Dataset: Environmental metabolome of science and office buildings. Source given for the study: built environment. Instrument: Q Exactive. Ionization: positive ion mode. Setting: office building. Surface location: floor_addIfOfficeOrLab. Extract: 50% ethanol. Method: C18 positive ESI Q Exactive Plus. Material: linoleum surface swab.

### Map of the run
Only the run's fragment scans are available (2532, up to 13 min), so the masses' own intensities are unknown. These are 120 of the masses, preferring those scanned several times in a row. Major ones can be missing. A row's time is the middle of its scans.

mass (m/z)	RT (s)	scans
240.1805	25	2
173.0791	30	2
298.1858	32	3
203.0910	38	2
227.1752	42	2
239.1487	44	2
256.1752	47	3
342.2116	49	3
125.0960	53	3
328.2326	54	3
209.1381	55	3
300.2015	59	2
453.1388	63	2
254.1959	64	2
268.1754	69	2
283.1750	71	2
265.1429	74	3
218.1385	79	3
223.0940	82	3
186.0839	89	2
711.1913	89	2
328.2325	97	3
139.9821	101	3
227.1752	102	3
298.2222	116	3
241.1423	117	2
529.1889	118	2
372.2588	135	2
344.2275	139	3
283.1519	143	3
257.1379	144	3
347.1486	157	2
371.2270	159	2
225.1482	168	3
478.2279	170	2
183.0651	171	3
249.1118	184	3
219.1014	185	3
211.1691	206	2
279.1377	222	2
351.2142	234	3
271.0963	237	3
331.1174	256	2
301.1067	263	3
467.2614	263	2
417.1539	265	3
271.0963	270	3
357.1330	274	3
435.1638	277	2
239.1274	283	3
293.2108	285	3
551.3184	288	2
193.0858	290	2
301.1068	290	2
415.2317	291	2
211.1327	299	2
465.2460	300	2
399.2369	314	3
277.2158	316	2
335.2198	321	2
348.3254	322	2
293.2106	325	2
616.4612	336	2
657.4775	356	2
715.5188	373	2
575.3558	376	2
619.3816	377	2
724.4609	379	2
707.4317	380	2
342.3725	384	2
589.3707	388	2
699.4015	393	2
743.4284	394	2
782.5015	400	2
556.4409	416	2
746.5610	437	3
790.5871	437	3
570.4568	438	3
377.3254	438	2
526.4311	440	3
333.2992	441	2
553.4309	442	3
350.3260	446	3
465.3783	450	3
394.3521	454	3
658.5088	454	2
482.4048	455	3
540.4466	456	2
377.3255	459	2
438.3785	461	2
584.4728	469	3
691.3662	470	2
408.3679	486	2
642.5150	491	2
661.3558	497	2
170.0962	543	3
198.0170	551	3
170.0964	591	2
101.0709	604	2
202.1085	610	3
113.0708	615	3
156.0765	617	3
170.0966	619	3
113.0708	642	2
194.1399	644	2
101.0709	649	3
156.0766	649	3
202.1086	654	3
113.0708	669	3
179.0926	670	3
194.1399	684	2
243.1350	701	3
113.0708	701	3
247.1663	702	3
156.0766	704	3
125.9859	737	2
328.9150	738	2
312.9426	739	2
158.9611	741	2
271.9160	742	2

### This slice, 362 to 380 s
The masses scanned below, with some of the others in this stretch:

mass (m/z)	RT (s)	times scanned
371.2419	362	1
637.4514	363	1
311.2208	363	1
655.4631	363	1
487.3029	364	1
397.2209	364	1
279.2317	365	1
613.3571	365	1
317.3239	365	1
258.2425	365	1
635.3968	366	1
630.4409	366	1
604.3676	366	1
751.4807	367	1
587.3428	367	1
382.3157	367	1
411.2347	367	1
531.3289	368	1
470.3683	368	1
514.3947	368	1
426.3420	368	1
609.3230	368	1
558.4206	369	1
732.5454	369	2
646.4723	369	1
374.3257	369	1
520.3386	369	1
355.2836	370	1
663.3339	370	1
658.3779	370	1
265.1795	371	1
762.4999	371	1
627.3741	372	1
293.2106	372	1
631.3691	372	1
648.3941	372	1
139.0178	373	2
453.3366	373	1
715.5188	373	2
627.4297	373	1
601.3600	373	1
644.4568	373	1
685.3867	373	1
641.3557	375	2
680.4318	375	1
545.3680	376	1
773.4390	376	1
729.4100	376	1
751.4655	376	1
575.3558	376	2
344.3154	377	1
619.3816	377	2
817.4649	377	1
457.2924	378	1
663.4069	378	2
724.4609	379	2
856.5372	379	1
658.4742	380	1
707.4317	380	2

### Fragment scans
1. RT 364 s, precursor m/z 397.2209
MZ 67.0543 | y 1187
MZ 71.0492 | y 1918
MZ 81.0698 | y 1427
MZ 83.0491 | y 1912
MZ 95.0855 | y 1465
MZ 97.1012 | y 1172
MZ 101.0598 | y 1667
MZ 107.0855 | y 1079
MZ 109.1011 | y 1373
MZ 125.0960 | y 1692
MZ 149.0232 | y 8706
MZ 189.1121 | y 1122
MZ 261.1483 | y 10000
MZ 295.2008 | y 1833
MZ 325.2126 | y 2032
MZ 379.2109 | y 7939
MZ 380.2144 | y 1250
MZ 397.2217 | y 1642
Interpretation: Best ion formula, uncertain: C21H33O7+. May be an in-source fragment. (p = 0.65).
Fragment ions:
67.0543 C5H7+
71.0492 C4H7O+
81.0698 C6H9+
83.0491 C5H7O+
95.0855 C7H11+
97.1012 C7H13+
101.0598 C5H9O2+
107.0855 C8H11+
109.1011 C8H13+
125.0960 C8H13O+
149.0232 C8H5O3+
189.1121 C9H17O4+
261.1483 C16H21O3+
379.2109 C21H31O6+ loss of H2O
397.2217 C21H33O7+ (precursor)

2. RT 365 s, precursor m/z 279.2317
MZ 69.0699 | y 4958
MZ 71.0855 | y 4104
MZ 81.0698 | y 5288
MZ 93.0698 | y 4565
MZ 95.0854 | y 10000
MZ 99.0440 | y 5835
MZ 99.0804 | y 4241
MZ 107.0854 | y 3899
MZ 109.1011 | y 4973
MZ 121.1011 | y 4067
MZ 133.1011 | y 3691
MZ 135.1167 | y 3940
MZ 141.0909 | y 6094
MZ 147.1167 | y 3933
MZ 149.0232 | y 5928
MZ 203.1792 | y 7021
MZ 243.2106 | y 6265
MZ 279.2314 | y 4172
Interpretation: The ion is C18H31O2+. (p = 1.00).
Fragment ions:
69.0699 C5H9+
71.0855 C5H11+
81.0698 C6H9+
93.0698 C7H9+
95.0854 C7H11+
99.0440 C5H7O2+
99.0804 C6H11O+
107.0854 C8H11+
109.1011 C8H13+
121.1011 C9H13+
133.1011 C10H13+
135.1167 C10H15+
141.0909 C8H13O2+
147.1167 C11H15+
203.1792 C15H23+ loss of C3H8O2
243.2106 C18H27+ loss of 2 H2O
279.2314 C18H31O2+ (precursor)

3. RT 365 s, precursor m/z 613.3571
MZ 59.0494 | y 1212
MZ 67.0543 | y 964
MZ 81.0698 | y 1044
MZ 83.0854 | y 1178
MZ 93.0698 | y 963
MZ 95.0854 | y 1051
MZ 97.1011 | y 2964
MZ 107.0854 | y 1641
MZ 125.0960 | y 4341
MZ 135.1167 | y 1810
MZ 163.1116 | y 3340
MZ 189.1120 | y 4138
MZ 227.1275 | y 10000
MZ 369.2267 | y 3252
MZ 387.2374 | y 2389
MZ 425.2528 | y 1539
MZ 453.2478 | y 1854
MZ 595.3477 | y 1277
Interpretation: C32H53O11+; most likely C32H52O11 as [M+H]+. No structure assigned. (p = 0.92).
Fragment ions:
59.0494 C3H7O+
67.0543 C5H7+
81.0698 C6H9+
83.0854 C6H11+
93.0698 C7H9+
95.0854 C7H11+
97.1011 C7H13+
107.0854 C8H11+
125.0960 C8H13O+
135.1167 C10H15+
163.1116 C11H15O+
189.1120 C9H17O4+
227.1275 C12H19O4+
369.2267 C20H33O6+
387.2374 C20H35O7+
425.2528 C23H37O7+
453.2478 C24H37O8+
595.3477 C32H51O10+ loss of H2O

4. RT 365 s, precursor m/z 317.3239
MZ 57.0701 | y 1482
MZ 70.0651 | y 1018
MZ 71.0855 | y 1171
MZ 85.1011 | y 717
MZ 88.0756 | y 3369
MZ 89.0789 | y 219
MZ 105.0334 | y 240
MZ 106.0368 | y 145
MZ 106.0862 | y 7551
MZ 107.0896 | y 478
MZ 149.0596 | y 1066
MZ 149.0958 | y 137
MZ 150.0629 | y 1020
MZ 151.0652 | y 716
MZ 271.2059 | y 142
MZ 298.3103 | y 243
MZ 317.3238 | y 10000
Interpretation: The ion is C19H42NO2+. What was isolated is the M+1 isotope of that ion. (p = 0.92)

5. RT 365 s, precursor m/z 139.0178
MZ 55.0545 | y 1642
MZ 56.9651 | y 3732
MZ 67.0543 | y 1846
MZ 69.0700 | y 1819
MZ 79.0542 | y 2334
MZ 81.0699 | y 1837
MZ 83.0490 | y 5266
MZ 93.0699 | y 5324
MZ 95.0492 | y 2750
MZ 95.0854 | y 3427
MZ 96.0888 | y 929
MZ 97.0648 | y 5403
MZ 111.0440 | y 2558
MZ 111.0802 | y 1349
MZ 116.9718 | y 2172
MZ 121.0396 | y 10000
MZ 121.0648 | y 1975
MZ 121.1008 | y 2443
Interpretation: By mass alone: 55.0545 C4H7+.

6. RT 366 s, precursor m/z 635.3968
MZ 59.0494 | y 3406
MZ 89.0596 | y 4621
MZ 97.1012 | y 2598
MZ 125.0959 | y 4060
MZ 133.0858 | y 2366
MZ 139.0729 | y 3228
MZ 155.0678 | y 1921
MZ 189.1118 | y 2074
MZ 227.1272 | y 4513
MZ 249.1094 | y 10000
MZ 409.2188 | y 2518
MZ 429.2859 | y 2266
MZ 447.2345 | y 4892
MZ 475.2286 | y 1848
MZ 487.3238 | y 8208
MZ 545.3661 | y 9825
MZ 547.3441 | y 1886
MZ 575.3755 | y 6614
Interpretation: Precursor loses C2H4O2 to 575.3755. By mass alone: 133.0858 C6H13O3+, 125.0959 C8H13O+, 97.1012 C7H13+, 89.0596 C4H9O2+, 59.0494 C3H7O+. Often a marker: 133.0858 (polyethylene glycol unit), 89.0596 (polyethylene glycol unit); isomers are possible.

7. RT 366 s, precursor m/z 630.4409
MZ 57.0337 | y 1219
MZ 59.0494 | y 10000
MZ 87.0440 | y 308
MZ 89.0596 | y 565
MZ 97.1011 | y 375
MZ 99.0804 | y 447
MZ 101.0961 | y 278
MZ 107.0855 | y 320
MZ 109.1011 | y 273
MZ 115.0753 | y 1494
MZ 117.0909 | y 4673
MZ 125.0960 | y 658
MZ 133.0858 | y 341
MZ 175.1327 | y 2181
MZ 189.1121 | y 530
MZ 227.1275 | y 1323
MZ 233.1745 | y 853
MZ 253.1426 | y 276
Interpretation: C30H64NO12+; most likely C30H60O12 as [M+NH4]+. No structure assigned. (p = 0.78).
Fragment ions:
57.0337 C3H5O+
59.0494 C3H7O+
89.0596 C4H9O2+
99.0804 C6H11O+
115.0753 C6H11O2+
117.0909 C6H13O2+
125.0960 C8H13O+
175.1327 C9H19O3+
189.1121 C9H17O4+
227.1275 C12H19O4+
233.1745 C12H25O4+

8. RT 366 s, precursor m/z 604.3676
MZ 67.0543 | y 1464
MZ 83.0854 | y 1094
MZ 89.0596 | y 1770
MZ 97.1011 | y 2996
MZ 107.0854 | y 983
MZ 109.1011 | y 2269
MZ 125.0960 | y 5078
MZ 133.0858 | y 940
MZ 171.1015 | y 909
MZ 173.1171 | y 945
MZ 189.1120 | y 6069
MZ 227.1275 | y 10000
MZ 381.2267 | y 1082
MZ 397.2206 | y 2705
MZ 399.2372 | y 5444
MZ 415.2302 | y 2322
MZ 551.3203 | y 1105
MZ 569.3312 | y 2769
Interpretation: Best ion formula, uncertain: C30H54NO11+.
Fragment ions:
67.0543 C5H7+
83.0854 C6H11+
89.0596 C4H9O2+
97.1011 C7H13+
107.0854 C8H11+
109.1011 C8H13+
125.0960 C8H13O+
133.0858 C6H13O3+
171.1015 C9H15O3+
173.1171 C9H17O3+
189.1120 C9H17O4+
227.1275 C12H19O4+
381.2267 C21H33O6+
397.2206 C21H33O7+
399.2372 C21H35O7+
551.3203 C30H47O9+ loss of 2 H2O + NH3
569.3312 C30H49O10+ loss of H2O + NH3

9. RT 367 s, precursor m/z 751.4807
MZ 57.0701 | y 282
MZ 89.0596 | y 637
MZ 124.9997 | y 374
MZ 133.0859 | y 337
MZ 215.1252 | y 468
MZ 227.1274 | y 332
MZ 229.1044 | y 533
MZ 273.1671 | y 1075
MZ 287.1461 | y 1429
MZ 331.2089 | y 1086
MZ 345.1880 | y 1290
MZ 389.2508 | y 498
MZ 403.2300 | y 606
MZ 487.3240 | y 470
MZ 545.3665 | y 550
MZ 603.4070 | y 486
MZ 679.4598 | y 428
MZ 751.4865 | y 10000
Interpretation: By mass alone: 133.0859 C6H13O3+, 89.0596 C4H9O2+, 57.0701 C4H9+. Often a marker: 133.0859 (polyethylene glycol unit), 89.0596 (polyethylene glycol unit); isomers are possible.

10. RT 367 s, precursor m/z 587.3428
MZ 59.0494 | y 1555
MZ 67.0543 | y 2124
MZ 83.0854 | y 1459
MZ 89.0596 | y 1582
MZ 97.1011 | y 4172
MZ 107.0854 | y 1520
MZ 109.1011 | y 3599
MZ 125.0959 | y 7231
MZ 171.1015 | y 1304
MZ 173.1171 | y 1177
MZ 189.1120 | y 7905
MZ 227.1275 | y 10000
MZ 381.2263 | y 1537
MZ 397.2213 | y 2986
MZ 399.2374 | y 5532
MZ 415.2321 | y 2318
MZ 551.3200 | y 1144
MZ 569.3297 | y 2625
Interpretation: Best ion formula, uncertain: C30H51O11+.
Fragment ions:
59.0494 C3H7O+
67.0543 C5H7+
83.0854 C6H11+
89.0596 C4H9O2+
97.1011 C7H13+
107.0854 C8H11+
109.1011 C8H13+
125.0959 C8H13O+
171.1015 C9H15O3+
173.1171 C9H17O3+
189.1120 C9H17O4+
227.1275 C12H19O4+
381.2263 C21H33O6+
397.2213 C21H33O7+
399.2374 C21H35O7+
415.2321 C21H35O8+
551.3200 C30H47O9+ loss of 2 H2O
569.3297 C30H49O10+ loss of H2O

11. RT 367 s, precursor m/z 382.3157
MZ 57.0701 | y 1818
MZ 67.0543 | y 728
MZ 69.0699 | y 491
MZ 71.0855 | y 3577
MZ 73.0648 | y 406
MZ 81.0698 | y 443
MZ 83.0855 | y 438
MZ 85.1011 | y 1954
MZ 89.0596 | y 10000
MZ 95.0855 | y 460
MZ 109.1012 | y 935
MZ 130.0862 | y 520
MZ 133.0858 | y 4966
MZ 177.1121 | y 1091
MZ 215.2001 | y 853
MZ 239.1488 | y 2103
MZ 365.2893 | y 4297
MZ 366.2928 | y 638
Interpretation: Tentatively 3,6,9,12,15-Pentaoxatetracosan-1-ol, CCCCCCCCCOCCOCCOCCOCCOCCO or a related isomer (C19H40O6, [M+NH4]+). (p = 0.51). Likely class: Organooxygen compounds.
Fragment ions:
57.0701 C4H9+
67.0543 C5H7+
69.0699 C5H9+
71.0855 C5H11+
73.0648 C4H9O+
81.0698 C6H9+
83.0855 C6H11+
85.1011 C6H13+
89.0596 C4H9O2+
95.0855 C7H11+
109.1012 C8H13+
133.0858 C6H13O3+
177.1121 C8H17O4+
239.1488 C10H23O6+
365.2893 C19H41O6+ loss of NH3
Structure candidates for C19H40O6 [M+NH4]+, most likely first:
3,6,9,12,15-Pentaoxatetracosan-1-ol, CCCCCCCCCOCCOCCOCCOCCOCCO: 0.31
CC(C)CCCCCCOCCOCCOCCOCCOCCO: 0.06
CCC(C)CCCCCOCCOCCOCCOCCOCCO: 0.05
not listed: 0.58

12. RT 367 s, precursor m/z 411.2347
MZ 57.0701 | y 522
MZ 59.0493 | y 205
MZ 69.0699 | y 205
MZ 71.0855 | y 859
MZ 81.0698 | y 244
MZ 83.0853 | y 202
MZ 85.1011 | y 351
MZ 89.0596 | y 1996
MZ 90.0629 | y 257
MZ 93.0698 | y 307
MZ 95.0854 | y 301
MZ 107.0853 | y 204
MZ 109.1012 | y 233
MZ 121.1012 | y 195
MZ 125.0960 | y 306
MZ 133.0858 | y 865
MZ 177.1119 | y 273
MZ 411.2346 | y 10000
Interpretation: C20H36NaO7+; most likely C20H36O7 as [M+Na]+. No structure assigned. A better scan would help confirm this. (p = 0.72).
Fragment ions:
57.0701 C4H9+
59.0493 C3H7O+
69.0699 C5H9+
71.0855 C5H11+
81.0698 C6H9+
83.0853 C6H11+
85.1011 C6H13+
89.0596 C4H9O2+
93.0698 C7H9+
95.0854 C7H11+
107.0853 C8H11+
109.1012 C8H13+
121.1012 C9H13+
125.0960 C8H13O+
133.0858 C6H13O3+
177.1119 C8H17O4+
411.2346 C20H36NaO7+ (precursor)

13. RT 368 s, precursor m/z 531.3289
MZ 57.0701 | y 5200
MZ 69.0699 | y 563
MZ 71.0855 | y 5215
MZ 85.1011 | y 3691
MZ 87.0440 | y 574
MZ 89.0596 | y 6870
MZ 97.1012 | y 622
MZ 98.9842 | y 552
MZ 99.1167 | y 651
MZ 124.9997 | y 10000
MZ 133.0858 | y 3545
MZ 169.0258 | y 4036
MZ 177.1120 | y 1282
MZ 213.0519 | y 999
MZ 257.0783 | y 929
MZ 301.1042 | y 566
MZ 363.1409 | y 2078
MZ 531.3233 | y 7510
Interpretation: By mass alone: 133.0858 C6H13O3+, 99.1167 C7H15+, 97.1012 C7H13+, 89.0596 C4H9O2+, 87.0440 C4H7O2+, 85.1011 C6H13+, 71.0855 C5H11+, 69.0699 C5H9+, 57.0701 C4H9+. Often a marker: 133.0858 (polyethylene glycol unit), 89.0596 (polyethylene glycol unit); isomers are possible. Candidate ion formulas, none certain: C29H48NaO7+ 0.35.

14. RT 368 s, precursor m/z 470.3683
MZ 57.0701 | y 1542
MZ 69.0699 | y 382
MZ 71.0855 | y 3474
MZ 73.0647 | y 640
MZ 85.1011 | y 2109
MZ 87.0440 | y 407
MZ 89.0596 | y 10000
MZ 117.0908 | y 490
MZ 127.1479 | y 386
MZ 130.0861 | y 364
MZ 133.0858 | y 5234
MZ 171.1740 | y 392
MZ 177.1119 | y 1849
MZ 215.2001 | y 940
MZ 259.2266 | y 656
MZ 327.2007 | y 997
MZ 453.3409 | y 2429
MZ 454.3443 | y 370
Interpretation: Tentatively CCCCCCCCCOCCOCCOCCOCCOCCOCCOCCO or a related isomer (C23H48O8, [M+NH4]+). (p = 0.52). Likely class: Organooxygen compounds.
Fragment ions:
57.0701 C4H9+
71.0855 C5H11+
73.0647 C4H9O+
85.1011 C6H13+
87.0440 C4H7O2+
89.0596 C4H9O2+
117.0908 C6H13O2+
133.0858 C6H13O3+
177.1119 C8H17O4+
215.2001 C13H27O2+
327.2007 C14H31O8+
453.3409 C23H49O8+ loss of NH3
Structure candidates for C23H48O8 [M+NH4]+, most likely first:
CCCCCCCCCOCCOCCOCCOCCOCCOCCOCCO: 0.39
not listed: 0.61

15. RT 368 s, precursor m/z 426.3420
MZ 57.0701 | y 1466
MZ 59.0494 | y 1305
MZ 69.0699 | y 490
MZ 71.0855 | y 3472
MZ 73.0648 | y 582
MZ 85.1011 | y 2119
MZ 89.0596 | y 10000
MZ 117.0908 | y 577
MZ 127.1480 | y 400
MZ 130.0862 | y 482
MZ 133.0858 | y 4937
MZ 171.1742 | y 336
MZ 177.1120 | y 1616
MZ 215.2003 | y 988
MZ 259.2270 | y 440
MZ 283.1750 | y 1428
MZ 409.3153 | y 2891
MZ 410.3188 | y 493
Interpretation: Tentatively CCCCCCCCCOCCOCCOCCOCCOCCOCCO or a related isomer (C21H44O7, [M+NH4]+). (p = 0.51). Likely class: Organooxygen compounds.
Fragment ions:
57.0701 C4H9+
59.0494 C3H7O+
69.0699 C5H9+
71.0855 C5H11+
73.0648 C4H9O+
85.1011 C6H13+
89.0596 C4H9O2+
117.0908 C6H13O2+
127.1480 C9H19+
133.0858 C6H13O3+
177.1120 C8H17O4+
215.2003 C13H27O2+
283.1750 C12H27O7+
409.3153 C21H45O7+ loss of NH3
Structure candidates for C21H44O7 [M+NH4]+, most likely first:
CCCCCCCCCOCCOCCOCCOCCOCCOCCO: 0.37
CC(C)CCCCCCOCCOCCOCCOCCOCCOCCO (in silico): 0.04
not listed: 0.59

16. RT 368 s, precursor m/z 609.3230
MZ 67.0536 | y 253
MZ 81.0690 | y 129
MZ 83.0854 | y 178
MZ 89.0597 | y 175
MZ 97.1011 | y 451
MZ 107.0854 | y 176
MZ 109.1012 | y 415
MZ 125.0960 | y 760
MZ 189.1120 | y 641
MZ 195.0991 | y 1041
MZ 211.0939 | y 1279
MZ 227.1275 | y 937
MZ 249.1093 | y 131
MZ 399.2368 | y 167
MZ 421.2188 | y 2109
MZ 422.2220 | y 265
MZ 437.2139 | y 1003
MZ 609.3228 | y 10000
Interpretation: Best ion formula, uncertain: C30H50NaO11+.
Fragment ions:
67.0536 C5H7+
81.0690 C6H9+
83.0854 C6H11+
89.0597 C4H9O2+
97.1011 C7H13+
107.0854 C8H11+
109.1012 C8H13+
125.0960 C8H13O+
189.1120 C9H17O4+
195.0991 C9H16NaO3+
211.0939 C9H16NaO4+
227.1275 C12H19O4+
249.1093 C12H18NaO4+
399.2368 C21H35O7+
421.2188 C21H34NaO7+
437.2139 C21H34NaO8+
609.3228 C30H50NaO11+ (precursor)

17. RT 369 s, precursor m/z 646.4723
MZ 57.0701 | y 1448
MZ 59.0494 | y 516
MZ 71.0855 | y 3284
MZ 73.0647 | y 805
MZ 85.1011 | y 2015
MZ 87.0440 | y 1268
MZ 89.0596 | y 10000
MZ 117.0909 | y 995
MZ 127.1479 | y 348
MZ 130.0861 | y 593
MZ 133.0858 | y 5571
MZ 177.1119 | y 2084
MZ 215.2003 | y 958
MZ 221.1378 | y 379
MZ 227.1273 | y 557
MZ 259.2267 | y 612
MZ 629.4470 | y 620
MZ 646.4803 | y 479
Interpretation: The ion is C31H68NO12+. (p = 1.00). Likely class: Organooxygen compounds.
Fragment ions:
57.0701 C4H9+
59.0494 C3H7O+
71.0855 C5H11+
73.0647 C4H9O+
85.1011 C6H13+
87.0440 C4H7O2+
89.0596 C4H9O2+
117.0909 C6H13O2+
133.0858 C6H13O3+
177.1119 C8H17O4+
215.2003 C13H27O2+
227.1273 C12H19O4+
259.2267 C15H31O3+
629.4470 C31H65O12+ loss of NH3
646.4803 C31H68NO12+ (precursor)

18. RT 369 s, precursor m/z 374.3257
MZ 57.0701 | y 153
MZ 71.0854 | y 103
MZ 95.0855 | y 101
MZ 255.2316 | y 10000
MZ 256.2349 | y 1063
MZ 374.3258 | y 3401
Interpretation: Tentatively bis(2-hydroxyethyl)-methyl-(2-tetradecanoyloxyethyl)azanium, CCCCCCCCCCCCCC(=O)OCC[N+](C)(CCO)CCO or a related isomer (C21H44NO4, [M]+). (p = 0.60).
Fragment ions:
255.2316 C16H31O2+
374.3258 C21H44NO4+ (precursor)

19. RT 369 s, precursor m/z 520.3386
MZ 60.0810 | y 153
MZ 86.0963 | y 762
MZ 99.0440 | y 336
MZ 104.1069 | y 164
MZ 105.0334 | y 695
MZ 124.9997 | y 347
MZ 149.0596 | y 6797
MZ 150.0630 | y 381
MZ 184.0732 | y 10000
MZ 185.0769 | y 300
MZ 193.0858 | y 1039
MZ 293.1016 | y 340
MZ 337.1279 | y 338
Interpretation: C26H51NO7P+; most likely C26H50NO7P as [M+H]+. No structure assigned. (p = 0.90). Likely class: Glycerophospholipids.
Fragment ions:
86.0963 C5H12N+
105.0334 C7H5O+
149.0596 C9H9O2+
184.0732 C5H15NO4P+
193.0858 C11H13O3+

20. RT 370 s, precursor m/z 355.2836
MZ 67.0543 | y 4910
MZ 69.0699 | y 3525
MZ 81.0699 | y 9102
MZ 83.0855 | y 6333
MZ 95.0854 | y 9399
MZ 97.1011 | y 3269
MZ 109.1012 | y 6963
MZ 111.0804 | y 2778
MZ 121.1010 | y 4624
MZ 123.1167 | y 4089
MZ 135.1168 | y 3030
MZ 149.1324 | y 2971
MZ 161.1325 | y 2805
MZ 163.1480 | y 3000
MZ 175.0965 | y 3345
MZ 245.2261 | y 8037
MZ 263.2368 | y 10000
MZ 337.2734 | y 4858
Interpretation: C21H39O4+; most likely C21H38O4 as [M+H]+. No structure assigned. (p = 0.97).
Fragment ions:
67.0543 C5H7+
69.0699 C5H9+
81.0699 C6H9+
83.0855 C6H11+
95.0854 C7H11+
97.1011 C7H13+
109.1012 C8H13+
111.0804 C7H11O+
121.1010 C9H13+
123.1167 C9H15+
135.1168 C10H15+
149.1324 C11H17+
161.1325 C12H17+
163.1480 C12H19+
175.0965 C8H15O4+
245.2261 C18H29+
263.2368 C18H31O+ loss of C3H8O3
337.2734 C21H37O3+ loss of H2O

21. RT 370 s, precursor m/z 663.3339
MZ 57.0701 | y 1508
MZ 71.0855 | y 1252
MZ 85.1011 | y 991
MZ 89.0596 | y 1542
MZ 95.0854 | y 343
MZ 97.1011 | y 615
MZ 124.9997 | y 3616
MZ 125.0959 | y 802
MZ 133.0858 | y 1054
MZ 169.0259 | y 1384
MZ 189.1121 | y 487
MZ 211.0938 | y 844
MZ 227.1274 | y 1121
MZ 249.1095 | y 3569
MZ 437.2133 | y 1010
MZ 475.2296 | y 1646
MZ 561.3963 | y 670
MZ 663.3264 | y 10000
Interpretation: By mass alone: 133.0858 C6H13O3+, 125.0959 C8H13O+, 97.1011 C7H13+, 95.0854 C7H11+, 89.0596 C4H9O2+, 85.1011 C6H13+, 71.0855 C5H11+, 57.0701 C4H9+. Often a marker: 133.0858 (polyethylene glycol unit), 89.0596 (polyethylene glycol unit); isomers are possible. Candidate ion formulas, none certain: C33H52NaO12+ 0.26.

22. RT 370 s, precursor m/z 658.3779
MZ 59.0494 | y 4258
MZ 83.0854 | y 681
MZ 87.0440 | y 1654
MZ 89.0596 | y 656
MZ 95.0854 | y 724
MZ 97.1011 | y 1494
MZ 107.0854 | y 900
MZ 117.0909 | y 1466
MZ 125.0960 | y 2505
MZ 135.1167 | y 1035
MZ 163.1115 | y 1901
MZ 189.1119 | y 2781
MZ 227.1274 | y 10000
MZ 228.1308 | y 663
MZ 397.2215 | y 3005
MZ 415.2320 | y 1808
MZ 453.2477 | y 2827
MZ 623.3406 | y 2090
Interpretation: Best ion formula, uncertain: C33H56NO12+. This ion alone may not settle the call. (p = 0.62).
Fragment ions:
59.0494 C3H7O+
83.0854 C6H11+
87.0440 C4H7O2+
89.0596 C4H9O2+
95.0854 C7H11+
97.1011 C7H13+
107.0854 C8H11+
117.0909 C6H13O2+
125.0960 C8H13O+
135.1167 C10H15+
163.1115 C11H15O+
189.1119 C9H17O4+
227.1274 C12H19O4+
397.2215 C21H33O7+
415.2320 C21H35O8+
453.2477 C24H37O8+
623.3406 C33H51O11+ loss of H2O + NH3

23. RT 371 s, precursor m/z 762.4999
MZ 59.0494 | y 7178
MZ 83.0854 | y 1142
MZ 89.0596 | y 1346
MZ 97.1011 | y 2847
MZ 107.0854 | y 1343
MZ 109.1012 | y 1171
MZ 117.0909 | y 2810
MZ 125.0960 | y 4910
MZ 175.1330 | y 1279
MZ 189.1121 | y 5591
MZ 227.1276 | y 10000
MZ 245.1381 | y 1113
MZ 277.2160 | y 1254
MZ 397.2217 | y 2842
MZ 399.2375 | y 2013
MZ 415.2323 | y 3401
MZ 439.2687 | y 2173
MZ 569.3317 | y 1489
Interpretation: C39H72NO13+; most likely C39H68O13 as [M+NH4]+. No structure assigned. (p = 0.72).
Fragment ions:
59.0494 C3H7O+
83.0854 C6H11+
89.0596 C4H9O2+
97.1011 C7H13+
107.0854 C8H11+
109.1012 C8H13+
117.0909 C6H13O2+
125.0960 C8H13O+
175.1330 C9H19O3+
189.1121 C9H17O4+
227.1276 C12H19O4+
245.1381 C12H21O5+
277.2160 C18H29O2+
397.2217 C21H33O7+
399.2375 C21H35O7+
415.2323 C21H35O8+
439.2687 C24H39O7+

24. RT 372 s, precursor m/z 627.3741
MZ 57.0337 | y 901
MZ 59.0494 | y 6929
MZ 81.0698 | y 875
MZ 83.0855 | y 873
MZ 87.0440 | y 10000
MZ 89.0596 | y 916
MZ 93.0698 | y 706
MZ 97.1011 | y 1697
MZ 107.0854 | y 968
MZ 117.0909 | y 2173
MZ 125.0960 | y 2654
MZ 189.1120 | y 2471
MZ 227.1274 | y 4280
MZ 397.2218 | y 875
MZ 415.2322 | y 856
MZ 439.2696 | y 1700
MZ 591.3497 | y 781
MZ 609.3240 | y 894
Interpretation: Best ion formula, uncertain: C33H55O11+. This ion alone may not settle the call. (p = 0.64).
Fragment ions:
57.0337 C3H5O+
59.0494 C3H7O+
81.0698 C6H9+
83.0855 C6H11+
87.0440 C4H7O2+
89.0596 C4H9O2+
93.0698 C7H9+
97.1011 C7H13+
107.0854 C8H11+
117.0909 C6H13O2+
125.0960 C8H13O+
189.1120 C9H17O4+
227.1274 C12H19O4+
397.2218 C21H33O7+
415.2322 C21H35O8+
439.2696 C24H39O7+

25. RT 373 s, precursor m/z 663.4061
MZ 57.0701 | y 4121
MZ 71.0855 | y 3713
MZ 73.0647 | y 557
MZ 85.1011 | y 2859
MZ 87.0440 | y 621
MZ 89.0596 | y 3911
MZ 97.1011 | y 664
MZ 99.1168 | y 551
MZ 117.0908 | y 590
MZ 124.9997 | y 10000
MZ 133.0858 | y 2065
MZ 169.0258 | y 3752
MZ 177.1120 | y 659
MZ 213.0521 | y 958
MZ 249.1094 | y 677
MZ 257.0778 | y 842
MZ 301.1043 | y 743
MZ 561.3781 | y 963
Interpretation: Tentatively CCCCCCCCCCCCOCCOCCOCCOCCOCCOCCOCCOCCOCCOP(=O)(O)O or a related isomer (C30H63O13P, [M+H]+). (p = 0.52). Likely class: Organic phosphoric acids and derivatives.
Fragment ions:
57.0701 C4H9+
71.0855 C5H11+
73.0647 C4H9O+
85.1011 C6H13+
87.0440 C4H7O2+
89.0596 C4H9O2+
97.1011 C7H13+
99.1168 C7H15+
117.0908 C6H13O2+
124.9997 C2H6O4P+
133.0858 C6H13O3+
169.0258 C4H10O5P+
177.1120 C8H17O4+
213.0521 C6H14O6P+
257.0778 C8H18O7P+
301.1043 C10H22O8P+

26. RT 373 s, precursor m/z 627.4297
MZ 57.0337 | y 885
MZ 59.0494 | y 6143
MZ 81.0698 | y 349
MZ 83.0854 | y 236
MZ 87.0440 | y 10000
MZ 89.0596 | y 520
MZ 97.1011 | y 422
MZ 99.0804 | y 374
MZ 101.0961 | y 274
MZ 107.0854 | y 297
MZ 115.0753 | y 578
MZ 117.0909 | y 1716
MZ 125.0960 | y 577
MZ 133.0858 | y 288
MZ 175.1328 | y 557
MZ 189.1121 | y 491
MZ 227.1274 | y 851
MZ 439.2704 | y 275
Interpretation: Best ion formula, uncertain: C31H63O12+. This ion alone may not settle the call. (p = 0.70).
Fragment ions:
57.0337 C3H5O+
59.0494 C3H7O+
87.0440 C4H7O2+
89.0596 C4H9O2+
97.1011 C7H13+
115.0753 C6H11O2+
117.0909 C6H13O2+
125.0960 C8H13O+
175.1328 C9H19O3+
189.1121 C9H17O4+
227.1274 C12H19O4+

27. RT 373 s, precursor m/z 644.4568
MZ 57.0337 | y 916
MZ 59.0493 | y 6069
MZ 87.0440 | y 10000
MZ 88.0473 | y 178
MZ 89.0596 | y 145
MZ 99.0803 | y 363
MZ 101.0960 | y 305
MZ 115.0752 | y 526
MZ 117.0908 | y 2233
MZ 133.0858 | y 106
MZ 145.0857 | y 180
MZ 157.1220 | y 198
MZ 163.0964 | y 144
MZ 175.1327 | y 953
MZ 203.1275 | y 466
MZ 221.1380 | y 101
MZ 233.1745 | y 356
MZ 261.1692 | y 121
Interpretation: C31H66NO12+; most likely C31H62O12 as [M+NH4]+. No structure assigned. (p = 0.87).
Fragment ions:
57.0337 C3H5O+
59.0493 C3H7O+
87.0440 C4H7O2+
115.0752 C6H11O2+
117.0908 C6H13O2+
175.1327 C9H19O3+
203.1275 C10H19O4+

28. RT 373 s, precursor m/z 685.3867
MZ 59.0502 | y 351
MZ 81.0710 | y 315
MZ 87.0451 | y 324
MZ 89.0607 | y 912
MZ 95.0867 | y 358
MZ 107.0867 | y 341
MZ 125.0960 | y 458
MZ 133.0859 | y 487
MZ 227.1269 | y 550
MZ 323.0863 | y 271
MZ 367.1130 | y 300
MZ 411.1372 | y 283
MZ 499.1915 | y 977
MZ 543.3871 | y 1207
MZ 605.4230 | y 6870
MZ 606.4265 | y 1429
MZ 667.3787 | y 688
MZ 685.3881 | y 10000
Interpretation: Elutes with scan 25, and together they fit one molecule, C30H63O13P, as [M+H]+ there and [M+Na]+ here. That would make the ion C30H63NaO13P+.
Fragment ions:
125.0960 C8H13O+
133.0859 C6H13O3+
227.1269 C12H19O4+
367.1130 C12H25NaO9P+
499.1915 C18H37NaO12P+
543.3871 C28H56NaO8+
605.4230 C30H62NaO10+ loss of HPO3
667.3787 C30H61NaO12P+ loss of H2O
685.3881 C30H63NaO13P+ (precursor)

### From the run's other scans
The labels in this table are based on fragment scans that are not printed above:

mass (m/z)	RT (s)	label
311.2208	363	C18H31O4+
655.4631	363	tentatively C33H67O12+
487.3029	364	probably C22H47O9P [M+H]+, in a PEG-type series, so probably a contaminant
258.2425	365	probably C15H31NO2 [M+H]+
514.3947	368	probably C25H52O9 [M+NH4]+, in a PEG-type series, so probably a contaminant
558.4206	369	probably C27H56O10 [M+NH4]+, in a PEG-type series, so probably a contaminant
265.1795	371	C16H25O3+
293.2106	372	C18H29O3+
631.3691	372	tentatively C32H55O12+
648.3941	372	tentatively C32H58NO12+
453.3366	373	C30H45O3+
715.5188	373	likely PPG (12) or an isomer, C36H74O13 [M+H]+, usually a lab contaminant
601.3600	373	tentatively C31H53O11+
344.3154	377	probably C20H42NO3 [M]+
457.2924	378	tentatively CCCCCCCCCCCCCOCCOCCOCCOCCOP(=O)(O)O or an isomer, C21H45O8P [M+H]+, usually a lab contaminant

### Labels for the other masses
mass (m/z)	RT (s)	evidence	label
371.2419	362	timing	probably [M+H-H2O]+ of the molecule that gives 411.2347 (C20H36O7)
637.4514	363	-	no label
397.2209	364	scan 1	tentatively C21H33O7+
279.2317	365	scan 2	C18H31O2+
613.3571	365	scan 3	probably C32H52O11 [M+H]+
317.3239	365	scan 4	perhaps an isotope peak of C19H42NO2+
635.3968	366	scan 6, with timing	probably [M+Na]+ of the molecule that gives 630.4409 (C30H60O12)
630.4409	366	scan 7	probably C30H60O12 [M+NH4]+
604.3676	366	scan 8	tentatively C30H54NO11+
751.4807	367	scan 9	no label
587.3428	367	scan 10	tentatively C30H51O11+
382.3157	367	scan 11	tentatively 3,6,9,12,15-Pentaoxatetracosan-1-ol or an isomer, C19H40O6 [M+NH4]+, usually a lab contaminant
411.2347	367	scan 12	probably C20H36O7 [M+Na]+
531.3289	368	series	likely a PEG-type polymer or detergent, in a series 44.026 Da apart in neutral mass
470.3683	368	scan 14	tentatively CCCCCCCCCOCCOCCOCCOCCOCCOCCOCCO or an isomer, C23H48O8 [M+NH4]+, usually a lab contaminant
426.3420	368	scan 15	tentatively CCCCCCCCCOCCOCCOCCOCCOCCOCCO or an isomer, C21H44O7 [M+NH4]+, usually a lab contaminant
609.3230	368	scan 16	tentatively C30H50NaO11+
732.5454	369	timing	probably [M+NH4]+ of the molecule that gives 715.5188 (likely PPG (12) or an isomer), usually a lab contaminant
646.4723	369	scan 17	C31H68NO12+
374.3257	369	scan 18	tentatively bis(2-hydroxyethyl)-methyl-(2-tetradecanoyloxyethyl)azanium or an isomer, C21H44NO4 [M]+, usually a lab contaminant
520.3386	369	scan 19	probably C26H50NO7P [M+H]+
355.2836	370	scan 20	probably C21H38O4 [M+H]+
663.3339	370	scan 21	no label
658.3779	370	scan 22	tentatively C33H56NO12+
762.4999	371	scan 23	probably C39H68O13 [M+NH4]+
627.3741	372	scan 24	tentatively C33H55O11+
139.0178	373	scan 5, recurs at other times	no label (perhaps background, or a peak's tail)
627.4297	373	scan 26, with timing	probably [M+H]+ of the molecule that gives 644.4568 (C31H62O12)
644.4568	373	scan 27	probably C31H62O12 [M+NH4]+
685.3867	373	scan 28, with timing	probably [M+Na]+ of the molecule that gives 663.4069 (C30H63O13P), usually a lab contaminant
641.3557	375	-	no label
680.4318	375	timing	probably [M+NH4]+ of the molecule that gives 663.4069 (C30H63O13P), usually a lab contaminant
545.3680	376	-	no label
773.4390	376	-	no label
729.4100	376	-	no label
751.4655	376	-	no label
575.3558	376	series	likely a PEG-type polymer or detergent, in a series 44.026 Da apart in neutral mass
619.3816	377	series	likely a PEG-type polymer or detergent, in a series 44.026 Da apart in neutral mass
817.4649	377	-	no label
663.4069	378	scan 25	tentatively CCCCCCCCCCCCOCCOCCOCCOCCOCCOCCOCCOCCOCCOP(=O)(O)O or an isomer, C30H63O13P [M+H]+, usually a lab contaminant
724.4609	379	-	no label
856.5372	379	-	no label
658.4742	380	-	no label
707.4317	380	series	likely a PEG-type polymer or detergent, in a series 44.026 Da apart in neutral mass

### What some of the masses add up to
- At 366 s, 2 masses probably come from one molecule, C30H60O12: 630.4409 [M+NH4]+ and 635.3968 [M+Na]+.
- At 367 s, 2 masses probably come from one molecule, C20H36O7: 411.2347 [M+Na]+ and 371.2419 [M+H-H2O]+.
- At 373 s, 2 masses probably come from one molecule, likely PPG (12) or an isomer (C36H74O13), usually a lab contaminant: 715.5188 [M+H]+ and 732.5454 [M+NH4]+.
- At 373 s, 2 masses probably come from one molecule, C31H62O12: 644.4568 [M+NH4]+ and 627.4297 [M+H]+.
- At 378 s, 3 masses probably come from one molecule, tentatively CCCCCCCCCCCCOCCOCCOCCOCCOCCOCCOCCOCCOCCOP(=O)(O)O or an isomer (C30H63O13P), usually a lab contaminant: 663.4069 [M+H]+, 685.3867 [M+Na]+ and 680.4318 [M+NH4]+.